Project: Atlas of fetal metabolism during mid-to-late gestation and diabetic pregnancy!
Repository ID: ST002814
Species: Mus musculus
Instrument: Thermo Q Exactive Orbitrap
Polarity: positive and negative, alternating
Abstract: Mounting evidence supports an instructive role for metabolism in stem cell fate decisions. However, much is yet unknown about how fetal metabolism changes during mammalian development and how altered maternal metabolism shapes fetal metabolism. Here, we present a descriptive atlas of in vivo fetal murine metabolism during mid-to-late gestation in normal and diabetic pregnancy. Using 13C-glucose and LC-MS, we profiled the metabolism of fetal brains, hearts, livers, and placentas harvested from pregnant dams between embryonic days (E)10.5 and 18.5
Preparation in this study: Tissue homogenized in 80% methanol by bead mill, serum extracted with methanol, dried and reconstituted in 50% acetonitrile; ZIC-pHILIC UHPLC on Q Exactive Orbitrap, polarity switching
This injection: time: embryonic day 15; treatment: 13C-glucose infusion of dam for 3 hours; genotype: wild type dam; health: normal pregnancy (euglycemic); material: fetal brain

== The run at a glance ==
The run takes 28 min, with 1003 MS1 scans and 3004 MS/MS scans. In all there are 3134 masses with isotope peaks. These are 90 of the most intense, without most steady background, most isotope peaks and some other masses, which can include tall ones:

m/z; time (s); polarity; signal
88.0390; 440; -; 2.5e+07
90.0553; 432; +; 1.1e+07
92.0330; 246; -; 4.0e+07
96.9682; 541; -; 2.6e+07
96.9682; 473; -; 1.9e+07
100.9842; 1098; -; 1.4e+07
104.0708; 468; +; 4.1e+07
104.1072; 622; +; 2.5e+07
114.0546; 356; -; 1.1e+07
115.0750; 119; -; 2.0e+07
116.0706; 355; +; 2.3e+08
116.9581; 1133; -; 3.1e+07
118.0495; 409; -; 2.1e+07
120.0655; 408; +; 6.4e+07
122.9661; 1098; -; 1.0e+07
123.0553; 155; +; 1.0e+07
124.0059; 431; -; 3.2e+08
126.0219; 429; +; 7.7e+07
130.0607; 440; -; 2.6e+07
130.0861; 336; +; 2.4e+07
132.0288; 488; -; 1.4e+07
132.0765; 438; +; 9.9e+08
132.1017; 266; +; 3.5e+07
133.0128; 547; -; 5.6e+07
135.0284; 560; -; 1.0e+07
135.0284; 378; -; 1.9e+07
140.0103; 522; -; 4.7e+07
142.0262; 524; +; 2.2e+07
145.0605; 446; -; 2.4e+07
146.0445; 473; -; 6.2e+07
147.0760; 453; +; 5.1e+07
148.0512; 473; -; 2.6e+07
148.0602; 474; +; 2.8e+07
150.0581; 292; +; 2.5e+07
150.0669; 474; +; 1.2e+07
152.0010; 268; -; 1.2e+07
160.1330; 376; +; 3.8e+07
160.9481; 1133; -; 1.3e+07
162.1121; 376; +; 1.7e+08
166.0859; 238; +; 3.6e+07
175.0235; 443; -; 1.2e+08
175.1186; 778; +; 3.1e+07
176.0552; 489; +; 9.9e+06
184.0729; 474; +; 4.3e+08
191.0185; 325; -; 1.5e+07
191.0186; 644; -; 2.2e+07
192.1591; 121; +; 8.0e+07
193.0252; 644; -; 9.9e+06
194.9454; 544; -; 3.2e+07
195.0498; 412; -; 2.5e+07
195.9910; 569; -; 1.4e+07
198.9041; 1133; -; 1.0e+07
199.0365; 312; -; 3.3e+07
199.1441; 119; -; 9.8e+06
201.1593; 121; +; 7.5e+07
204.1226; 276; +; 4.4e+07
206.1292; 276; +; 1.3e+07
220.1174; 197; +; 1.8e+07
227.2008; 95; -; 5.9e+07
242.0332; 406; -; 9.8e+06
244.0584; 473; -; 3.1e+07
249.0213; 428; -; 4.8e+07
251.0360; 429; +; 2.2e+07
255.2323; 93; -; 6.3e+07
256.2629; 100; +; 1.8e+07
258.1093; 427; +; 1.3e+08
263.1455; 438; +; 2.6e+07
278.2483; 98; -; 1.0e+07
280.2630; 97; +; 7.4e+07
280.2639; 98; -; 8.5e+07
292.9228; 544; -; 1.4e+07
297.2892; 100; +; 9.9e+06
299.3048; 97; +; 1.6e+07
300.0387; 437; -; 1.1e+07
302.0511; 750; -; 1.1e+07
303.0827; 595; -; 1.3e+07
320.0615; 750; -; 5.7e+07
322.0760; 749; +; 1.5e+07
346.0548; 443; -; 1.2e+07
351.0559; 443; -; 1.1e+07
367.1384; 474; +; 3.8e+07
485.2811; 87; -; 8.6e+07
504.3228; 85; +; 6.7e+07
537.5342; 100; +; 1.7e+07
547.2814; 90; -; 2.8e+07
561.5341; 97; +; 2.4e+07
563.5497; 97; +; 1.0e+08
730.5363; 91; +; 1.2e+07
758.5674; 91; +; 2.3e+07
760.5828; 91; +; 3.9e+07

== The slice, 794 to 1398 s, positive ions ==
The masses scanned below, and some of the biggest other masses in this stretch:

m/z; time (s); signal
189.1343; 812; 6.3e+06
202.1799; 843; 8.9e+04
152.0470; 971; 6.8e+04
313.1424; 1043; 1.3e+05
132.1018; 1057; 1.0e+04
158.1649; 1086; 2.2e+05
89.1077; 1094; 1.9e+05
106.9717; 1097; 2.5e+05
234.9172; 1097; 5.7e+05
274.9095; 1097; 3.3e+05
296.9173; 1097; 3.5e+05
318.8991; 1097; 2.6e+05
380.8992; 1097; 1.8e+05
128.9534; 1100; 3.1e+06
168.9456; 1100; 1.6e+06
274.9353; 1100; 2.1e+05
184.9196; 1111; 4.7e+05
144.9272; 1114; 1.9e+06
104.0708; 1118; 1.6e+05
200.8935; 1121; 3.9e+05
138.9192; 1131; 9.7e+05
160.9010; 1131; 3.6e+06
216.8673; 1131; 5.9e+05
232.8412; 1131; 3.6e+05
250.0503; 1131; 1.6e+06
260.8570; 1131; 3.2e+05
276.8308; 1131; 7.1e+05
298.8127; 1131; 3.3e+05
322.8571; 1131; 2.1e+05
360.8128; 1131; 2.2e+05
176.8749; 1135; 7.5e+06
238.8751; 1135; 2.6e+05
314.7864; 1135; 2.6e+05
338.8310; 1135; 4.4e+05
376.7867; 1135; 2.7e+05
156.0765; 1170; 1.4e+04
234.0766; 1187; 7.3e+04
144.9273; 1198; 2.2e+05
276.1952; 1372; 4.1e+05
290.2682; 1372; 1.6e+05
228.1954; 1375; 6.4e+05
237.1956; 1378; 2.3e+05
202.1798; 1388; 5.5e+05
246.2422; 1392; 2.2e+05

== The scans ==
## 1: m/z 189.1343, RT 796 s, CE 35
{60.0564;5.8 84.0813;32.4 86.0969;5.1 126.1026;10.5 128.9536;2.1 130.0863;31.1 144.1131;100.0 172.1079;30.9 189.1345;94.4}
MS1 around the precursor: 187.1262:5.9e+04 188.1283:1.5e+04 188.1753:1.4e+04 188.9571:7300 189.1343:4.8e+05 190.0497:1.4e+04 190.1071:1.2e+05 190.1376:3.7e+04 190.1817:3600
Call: Fragment formulas: 144.1131 C6H14N3O+, 130.0863 C6H12NO2+, 84.0813 C5H10N+. Level 2: Homoarginine | C7H16N4O2 | [M+H]+ | O=C(O)C(N)CCCCN=C(N)N. Class: Organic acids and derivatives / Carboxylic acids and derivatives.

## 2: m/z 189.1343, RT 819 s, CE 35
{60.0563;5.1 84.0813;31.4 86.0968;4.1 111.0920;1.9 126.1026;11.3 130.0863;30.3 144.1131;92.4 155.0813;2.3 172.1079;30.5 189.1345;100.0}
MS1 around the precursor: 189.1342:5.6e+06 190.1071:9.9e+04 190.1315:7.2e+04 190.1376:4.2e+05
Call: Fragment formulas: 172.1079 C7H14N3O2+, 144.1131 C6H14N3O+, 130.0863 C6H12NO2+, 126.1026 C6H12N3+, 86.0968 C5H12N+, 84.0813 C5H10N+. [M+H]+ of Homoarginine (C7H16N4O2); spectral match. NC(N)=NCCCCC(N)C(=O)O Isomers are not excluded. Class: Organic acids and derivatives / Carboxylic acids and derivatives.

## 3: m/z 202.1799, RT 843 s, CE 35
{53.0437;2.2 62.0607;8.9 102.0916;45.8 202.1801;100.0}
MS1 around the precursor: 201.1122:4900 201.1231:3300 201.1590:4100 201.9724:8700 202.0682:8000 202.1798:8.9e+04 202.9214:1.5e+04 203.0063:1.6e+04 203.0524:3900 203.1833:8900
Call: Peaks explained: 102.0916 C5H12NO+, 62.0607 C2H8NO+. Ion formula C11H24NO2+; adduct and structure open.
Ranked candidates for C11H23NO2 [M+H]+: 4-Hydroxy-1-(2-hydroxyethyl)-2,2,6,6-tetramethylpiperidine, CC1(C)CC(O)CC(C)(C)N1CCO (0.24); something else (0.76)

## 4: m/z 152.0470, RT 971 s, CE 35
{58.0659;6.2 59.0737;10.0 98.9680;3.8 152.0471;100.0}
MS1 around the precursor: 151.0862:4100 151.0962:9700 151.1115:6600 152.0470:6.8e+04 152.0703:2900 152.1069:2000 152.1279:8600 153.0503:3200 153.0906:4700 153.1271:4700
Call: Ion formula C6H11KNO+; adduct and structure open. This ion alone may not settle the call.

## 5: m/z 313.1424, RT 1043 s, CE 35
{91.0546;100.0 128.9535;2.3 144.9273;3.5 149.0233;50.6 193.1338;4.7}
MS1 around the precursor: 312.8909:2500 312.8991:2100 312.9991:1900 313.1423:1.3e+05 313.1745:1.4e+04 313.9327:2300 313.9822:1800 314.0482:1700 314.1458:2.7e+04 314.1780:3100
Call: Assigned ions: 149.0233 C8H5O3+, 91.0546 C7H7+. Ion formula C19H21O4+; adduct and structure open. Likely class: Benzene and substituted derivatives.

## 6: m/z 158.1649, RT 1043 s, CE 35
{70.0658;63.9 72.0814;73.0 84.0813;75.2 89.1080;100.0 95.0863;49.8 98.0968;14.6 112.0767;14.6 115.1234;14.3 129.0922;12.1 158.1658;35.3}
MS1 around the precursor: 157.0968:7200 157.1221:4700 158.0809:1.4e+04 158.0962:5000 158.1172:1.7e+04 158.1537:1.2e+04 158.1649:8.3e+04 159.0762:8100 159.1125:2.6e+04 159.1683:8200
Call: Fragment formulas: 115.1234 C6H15N2+, 98.0968 C6H12N+, 89.1080 C4H13N2+, 84.0813 C5H10N+, 72.0814 C4H10N+, 70.0658 C4H8N+. Likely formula C8H19N3 ([M+H]+, ion C8H20N3+). Likely class: Organonitrogen compounds.
Ranked candidates for C8H19N3 [M+H]+: NCC=CCNCCCCN (in silico) (0.15); CNCCCNCC=CCN (in silico) (0.03); something else (0.82)

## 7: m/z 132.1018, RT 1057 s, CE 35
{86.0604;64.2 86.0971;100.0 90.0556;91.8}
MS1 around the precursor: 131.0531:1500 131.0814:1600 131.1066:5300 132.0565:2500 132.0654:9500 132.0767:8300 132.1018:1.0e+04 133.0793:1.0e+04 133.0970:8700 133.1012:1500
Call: Assigned product ions: 90.0556 C3H8NO2+, 86.0971 C5H12N+, 86.0604 C4H8NO+. Likely formula C6H13NO2 ([M+H]+, ion C6H14NO2+).
Ranked candidates for C6H13NO2 [M+H]+: Isoleucine, CCC(C)C(N)C(=O)O (0.10); something else (0.90)

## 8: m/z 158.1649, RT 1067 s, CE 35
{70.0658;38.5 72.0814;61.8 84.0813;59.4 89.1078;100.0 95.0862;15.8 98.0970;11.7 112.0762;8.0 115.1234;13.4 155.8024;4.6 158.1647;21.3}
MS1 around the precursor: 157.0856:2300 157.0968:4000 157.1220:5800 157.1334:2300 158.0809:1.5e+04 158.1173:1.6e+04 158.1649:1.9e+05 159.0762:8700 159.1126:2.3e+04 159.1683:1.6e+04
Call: Assigned ions: 115.1234 C6H15N2+, 98.0970 C6H12N+, 89.1078 C4H13N2+, 84.0813 C5H10N+, 72.0814 C4H10N+, 70.0658 C4H8N+. Likely formula C8H19N3 ([M+H]+, ion C8H20N3+). Likely class: Organonitrogen compounds.
Ranked candidates for C8H19N3 [M+H]+: NCC=CCNCCCCN (in silico) (0.15); CNCCCNCC=CCN (in silico) (0.03); something else (0.82)

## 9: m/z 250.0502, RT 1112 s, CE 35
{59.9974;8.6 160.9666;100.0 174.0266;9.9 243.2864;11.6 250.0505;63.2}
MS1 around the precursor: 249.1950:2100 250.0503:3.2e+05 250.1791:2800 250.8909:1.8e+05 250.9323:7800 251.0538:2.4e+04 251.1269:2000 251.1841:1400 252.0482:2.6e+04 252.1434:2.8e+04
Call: Ion formula C7H17KNO4S+; adduct and structure open. This ion alone may not settle the call.

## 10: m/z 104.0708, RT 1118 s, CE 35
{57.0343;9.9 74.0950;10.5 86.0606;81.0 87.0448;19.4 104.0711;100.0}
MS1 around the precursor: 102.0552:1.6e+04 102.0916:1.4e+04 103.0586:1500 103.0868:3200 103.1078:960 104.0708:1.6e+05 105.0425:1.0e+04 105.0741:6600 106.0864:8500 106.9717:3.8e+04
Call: Fragment formulas: 87.0448 C4H7O2+, 86.0606 C4H8NO+, 57.0343 C3H5O+. Ion formula C4H10NO2+; adduct and structure open.
Ranked candidates for C4H9NO2 [M+H]+: HBA, CC(O)CC(N)=O (0.06); amino(oxetan-3-yl)methanol, NC(O)C1COC1 (0.04); 3-amino-2-hydroxybutanal, CC(N)C(O)C=O (0.04); something else (0.86)

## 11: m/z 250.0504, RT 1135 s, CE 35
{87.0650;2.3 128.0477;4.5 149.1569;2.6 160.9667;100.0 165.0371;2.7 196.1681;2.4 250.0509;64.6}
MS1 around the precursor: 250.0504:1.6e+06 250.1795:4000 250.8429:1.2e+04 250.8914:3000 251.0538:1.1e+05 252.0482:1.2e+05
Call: Ion formula C7H17KNO4S+; adduct and structure open. This ion alone may not settle the call.

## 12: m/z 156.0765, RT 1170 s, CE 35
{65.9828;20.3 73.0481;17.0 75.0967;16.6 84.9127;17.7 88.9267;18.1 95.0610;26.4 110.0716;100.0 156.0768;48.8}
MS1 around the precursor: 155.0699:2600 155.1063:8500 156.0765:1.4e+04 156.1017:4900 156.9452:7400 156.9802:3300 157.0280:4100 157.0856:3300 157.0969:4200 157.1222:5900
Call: Peaks explained: 110.0716 C5H8N3+, 95.0610 C5H7N2+. Likely formula C6H9N3O2 ([M+H]+, ion C6H10N3O2+).
Ranked candidates for C6H9N3O2 [M+H]+: histidine, NC(Cc1c[nH]cn1)C(=O)O (0.46); Cc1ncc(N)n1CC(=O)O (in silico) (0.03); something else (0.51)

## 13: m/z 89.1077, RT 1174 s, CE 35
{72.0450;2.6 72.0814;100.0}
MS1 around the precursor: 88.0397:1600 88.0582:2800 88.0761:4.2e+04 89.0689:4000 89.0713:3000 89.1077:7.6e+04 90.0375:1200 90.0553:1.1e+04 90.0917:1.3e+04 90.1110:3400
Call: Ion formula C4H13N2+; adduct and structure open. Likely class: Organonitrogen compounds.
Ranked candidates for C4H12N2 [M+H]+: Putrescine, NCCCCN (0.07); 1,1-Dimethylethylenediamine, CN(C)CCN (0.05); N-Ethylethylenediamine, CCNCCN (0.04); something else (0.84)

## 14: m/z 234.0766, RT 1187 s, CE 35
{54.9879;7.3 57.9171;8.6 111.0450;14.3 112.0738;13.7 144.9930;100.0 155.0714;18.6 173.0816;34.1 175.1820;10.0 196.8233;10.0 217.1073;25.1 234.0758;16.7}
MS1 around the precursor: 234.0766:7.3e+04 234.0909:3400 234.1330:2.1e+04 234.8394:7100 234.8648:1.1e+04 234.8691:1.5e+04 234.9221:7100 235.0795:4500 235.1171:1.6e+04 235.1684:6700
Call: Ion formula C7H17NNaO4S+; adduct and structure open. This ion alone may not settle the call.

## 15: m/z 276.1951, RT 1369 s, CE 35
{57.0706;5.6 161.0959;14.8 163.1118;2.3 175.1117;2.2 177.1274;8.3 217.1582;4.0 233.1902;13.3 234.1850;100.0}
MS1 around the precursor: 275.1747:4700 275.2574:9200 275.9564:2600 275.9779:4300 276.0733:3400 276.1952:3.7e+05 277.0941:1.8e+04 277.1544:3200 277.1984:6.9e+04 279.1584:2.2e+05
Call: Peaks explained: 234.1850 C15H24NO+, 233.1902 C16H25O+, 161.0959 C11H13O+. Ion formula C17H26NO2+; adduct and structure open.
Ranked candidates for C17H25NO2 [M+H]+: CC(C)(C)c1cc(C2CC(=O)N2)cc(C(C)(C)C)c1O (in silico) (0.10); 3-(3,5-ditert-butyl-2-hydroxyphenyl)prop-2-enamide, CC(C)(C)c1cc(C=CC(N)=O)c(O)c(C(C)(C)C)c1 (0.03); something else (0.87)

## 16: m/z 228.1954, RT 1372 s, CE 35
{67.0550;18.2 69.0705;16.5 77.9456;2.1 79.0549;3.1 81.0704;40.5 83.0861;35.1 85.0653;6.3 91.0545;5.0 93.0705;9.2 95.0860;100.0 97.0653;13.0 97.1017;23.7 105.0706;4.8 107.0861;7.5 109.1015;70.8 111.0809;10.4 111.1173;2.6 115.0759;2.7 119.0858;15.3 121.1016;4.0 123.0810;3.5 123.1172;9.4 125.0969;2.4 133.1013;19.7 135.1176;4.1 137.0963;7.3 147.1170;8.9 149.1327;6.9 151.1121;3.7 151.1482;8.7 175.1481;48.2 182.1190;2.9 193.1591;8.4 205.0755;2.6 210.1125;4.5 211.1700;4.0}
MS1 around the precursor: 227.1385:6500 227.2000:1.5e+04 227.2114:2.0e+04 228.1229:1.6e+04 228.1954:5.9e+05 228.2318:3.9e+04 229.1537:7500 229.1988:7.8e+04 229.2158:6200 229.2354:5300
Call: Assigned ions: 175.1481 C13H19+, 109.1015 C8H13+, 95.0860 C7H11+. Ion formula C13H26NO2+; adduct and structure open. Likely class: Fatty Acyls.

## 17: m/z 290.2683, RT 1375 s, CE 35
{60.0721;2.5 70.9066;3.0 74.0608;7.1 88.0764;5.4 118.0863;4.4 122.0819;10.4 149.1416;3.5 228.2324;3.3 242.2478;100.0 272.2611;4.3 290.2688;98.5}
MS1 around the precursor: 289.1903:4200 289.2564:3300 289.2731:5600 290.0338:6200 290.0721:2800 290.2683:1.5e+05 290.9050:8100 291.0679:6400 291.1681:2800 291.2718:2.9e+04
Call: Fragments: 242.2478 C15H32NO+, 122.0819 C4H12NO3+, 118.0863 C5H12NO2+, 88.0764 C4H10NO+, 74.0608 C3H8NO+. Likely formula C16H35NO3 ([M+H]+, ion C16H36NO3+). Likely class: Organonitrogen compounds.
Ranked candidates for C16H35NO3 [M+H]+: N,N-bis(2-hydroxyethyl)dodecan-1-amine oxide, CCCCCCCCCCCC[N+]([O-])(CCO)CCO (0.46); something else (0.54)

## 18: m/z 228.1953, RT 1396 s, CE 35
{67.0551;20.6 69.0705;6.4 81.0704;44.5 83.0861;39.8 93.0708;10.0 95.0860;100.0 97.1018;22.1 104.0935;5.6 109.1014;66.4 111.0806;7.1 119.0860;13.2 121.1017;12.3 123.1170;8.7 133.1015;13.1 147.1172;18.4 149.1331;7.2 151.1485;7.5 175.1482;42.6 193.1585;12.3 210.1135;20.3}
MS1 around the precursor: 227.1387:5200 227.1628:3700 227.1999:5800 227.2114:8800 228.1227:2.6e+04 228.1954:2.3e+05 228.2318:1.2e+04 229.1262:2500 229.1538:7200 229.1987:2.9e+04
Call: Fragments: 109.1014 C8H13+, 95.0860 C7H11+, 81.0704 C6H9+. Ion formula C13H26NO2+; adduct and structure open.

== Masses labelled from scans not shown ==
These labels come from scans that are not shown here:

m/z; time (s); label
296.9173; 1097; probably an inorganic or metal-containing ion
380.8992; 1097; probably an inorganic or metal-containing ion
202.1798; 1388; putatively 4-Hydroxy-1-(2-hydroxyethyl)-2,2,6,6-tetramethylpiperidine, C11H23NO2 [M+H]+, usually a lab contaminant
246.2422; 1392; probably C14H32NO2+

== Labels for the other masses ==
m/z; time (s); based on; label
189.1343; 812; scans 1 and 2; putatively Homoarginine, C7H16N4O2 [M+H]+
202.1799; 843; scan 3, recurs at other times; C11H24NO2+ (perhaps background, or a peak's tail)
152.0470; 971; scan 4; probably C6H11KNO+
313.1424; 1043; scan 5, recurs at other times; C19H21O4+ (perhaps background, or a peak's tail)
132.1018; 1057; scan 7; probably C6H13NO2 [M+H]+
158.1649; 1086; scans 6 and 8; probably C8H19N3 [M+H]+
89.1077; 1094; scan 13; C4H13N2+
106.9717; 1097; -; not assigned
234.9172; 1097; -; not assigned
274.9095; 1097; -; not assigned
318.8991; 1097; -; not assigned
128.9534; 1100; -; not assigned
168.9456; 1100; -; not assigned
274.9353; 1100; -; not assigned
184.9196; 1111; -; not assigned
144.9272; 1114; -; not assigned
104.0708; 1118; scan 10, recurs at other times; C4H10NO2+ (perhaps background, or a peak's tail)
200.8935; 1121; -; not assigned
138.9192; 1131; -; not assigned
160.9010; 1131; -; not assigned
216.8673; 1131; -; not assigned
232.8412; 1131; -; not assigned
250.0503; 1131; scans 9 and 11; probably C7H17KNO4S+
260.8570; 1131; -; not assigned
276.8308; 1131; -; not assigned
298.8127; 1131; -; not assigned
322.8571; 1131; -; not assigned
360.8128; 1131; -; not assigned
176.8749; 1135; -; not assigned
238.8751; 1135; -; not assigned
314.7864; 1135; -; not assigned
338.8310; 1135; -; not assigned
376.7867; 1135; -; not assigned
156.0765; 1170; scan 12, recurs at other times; probably C6H9N3O2 [M+H]+ (perhaps background, or a peak's tail)
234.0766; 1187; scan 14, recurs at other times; probably C7H17NNaO4S+ (perhaps background, or a peak's tail)
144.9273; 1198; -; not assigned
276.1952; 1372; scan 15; C17H26NO2+
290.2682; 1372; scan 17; probably C16H35NO3 [M+H]+
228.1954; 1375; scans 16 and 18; C13H26NO2+
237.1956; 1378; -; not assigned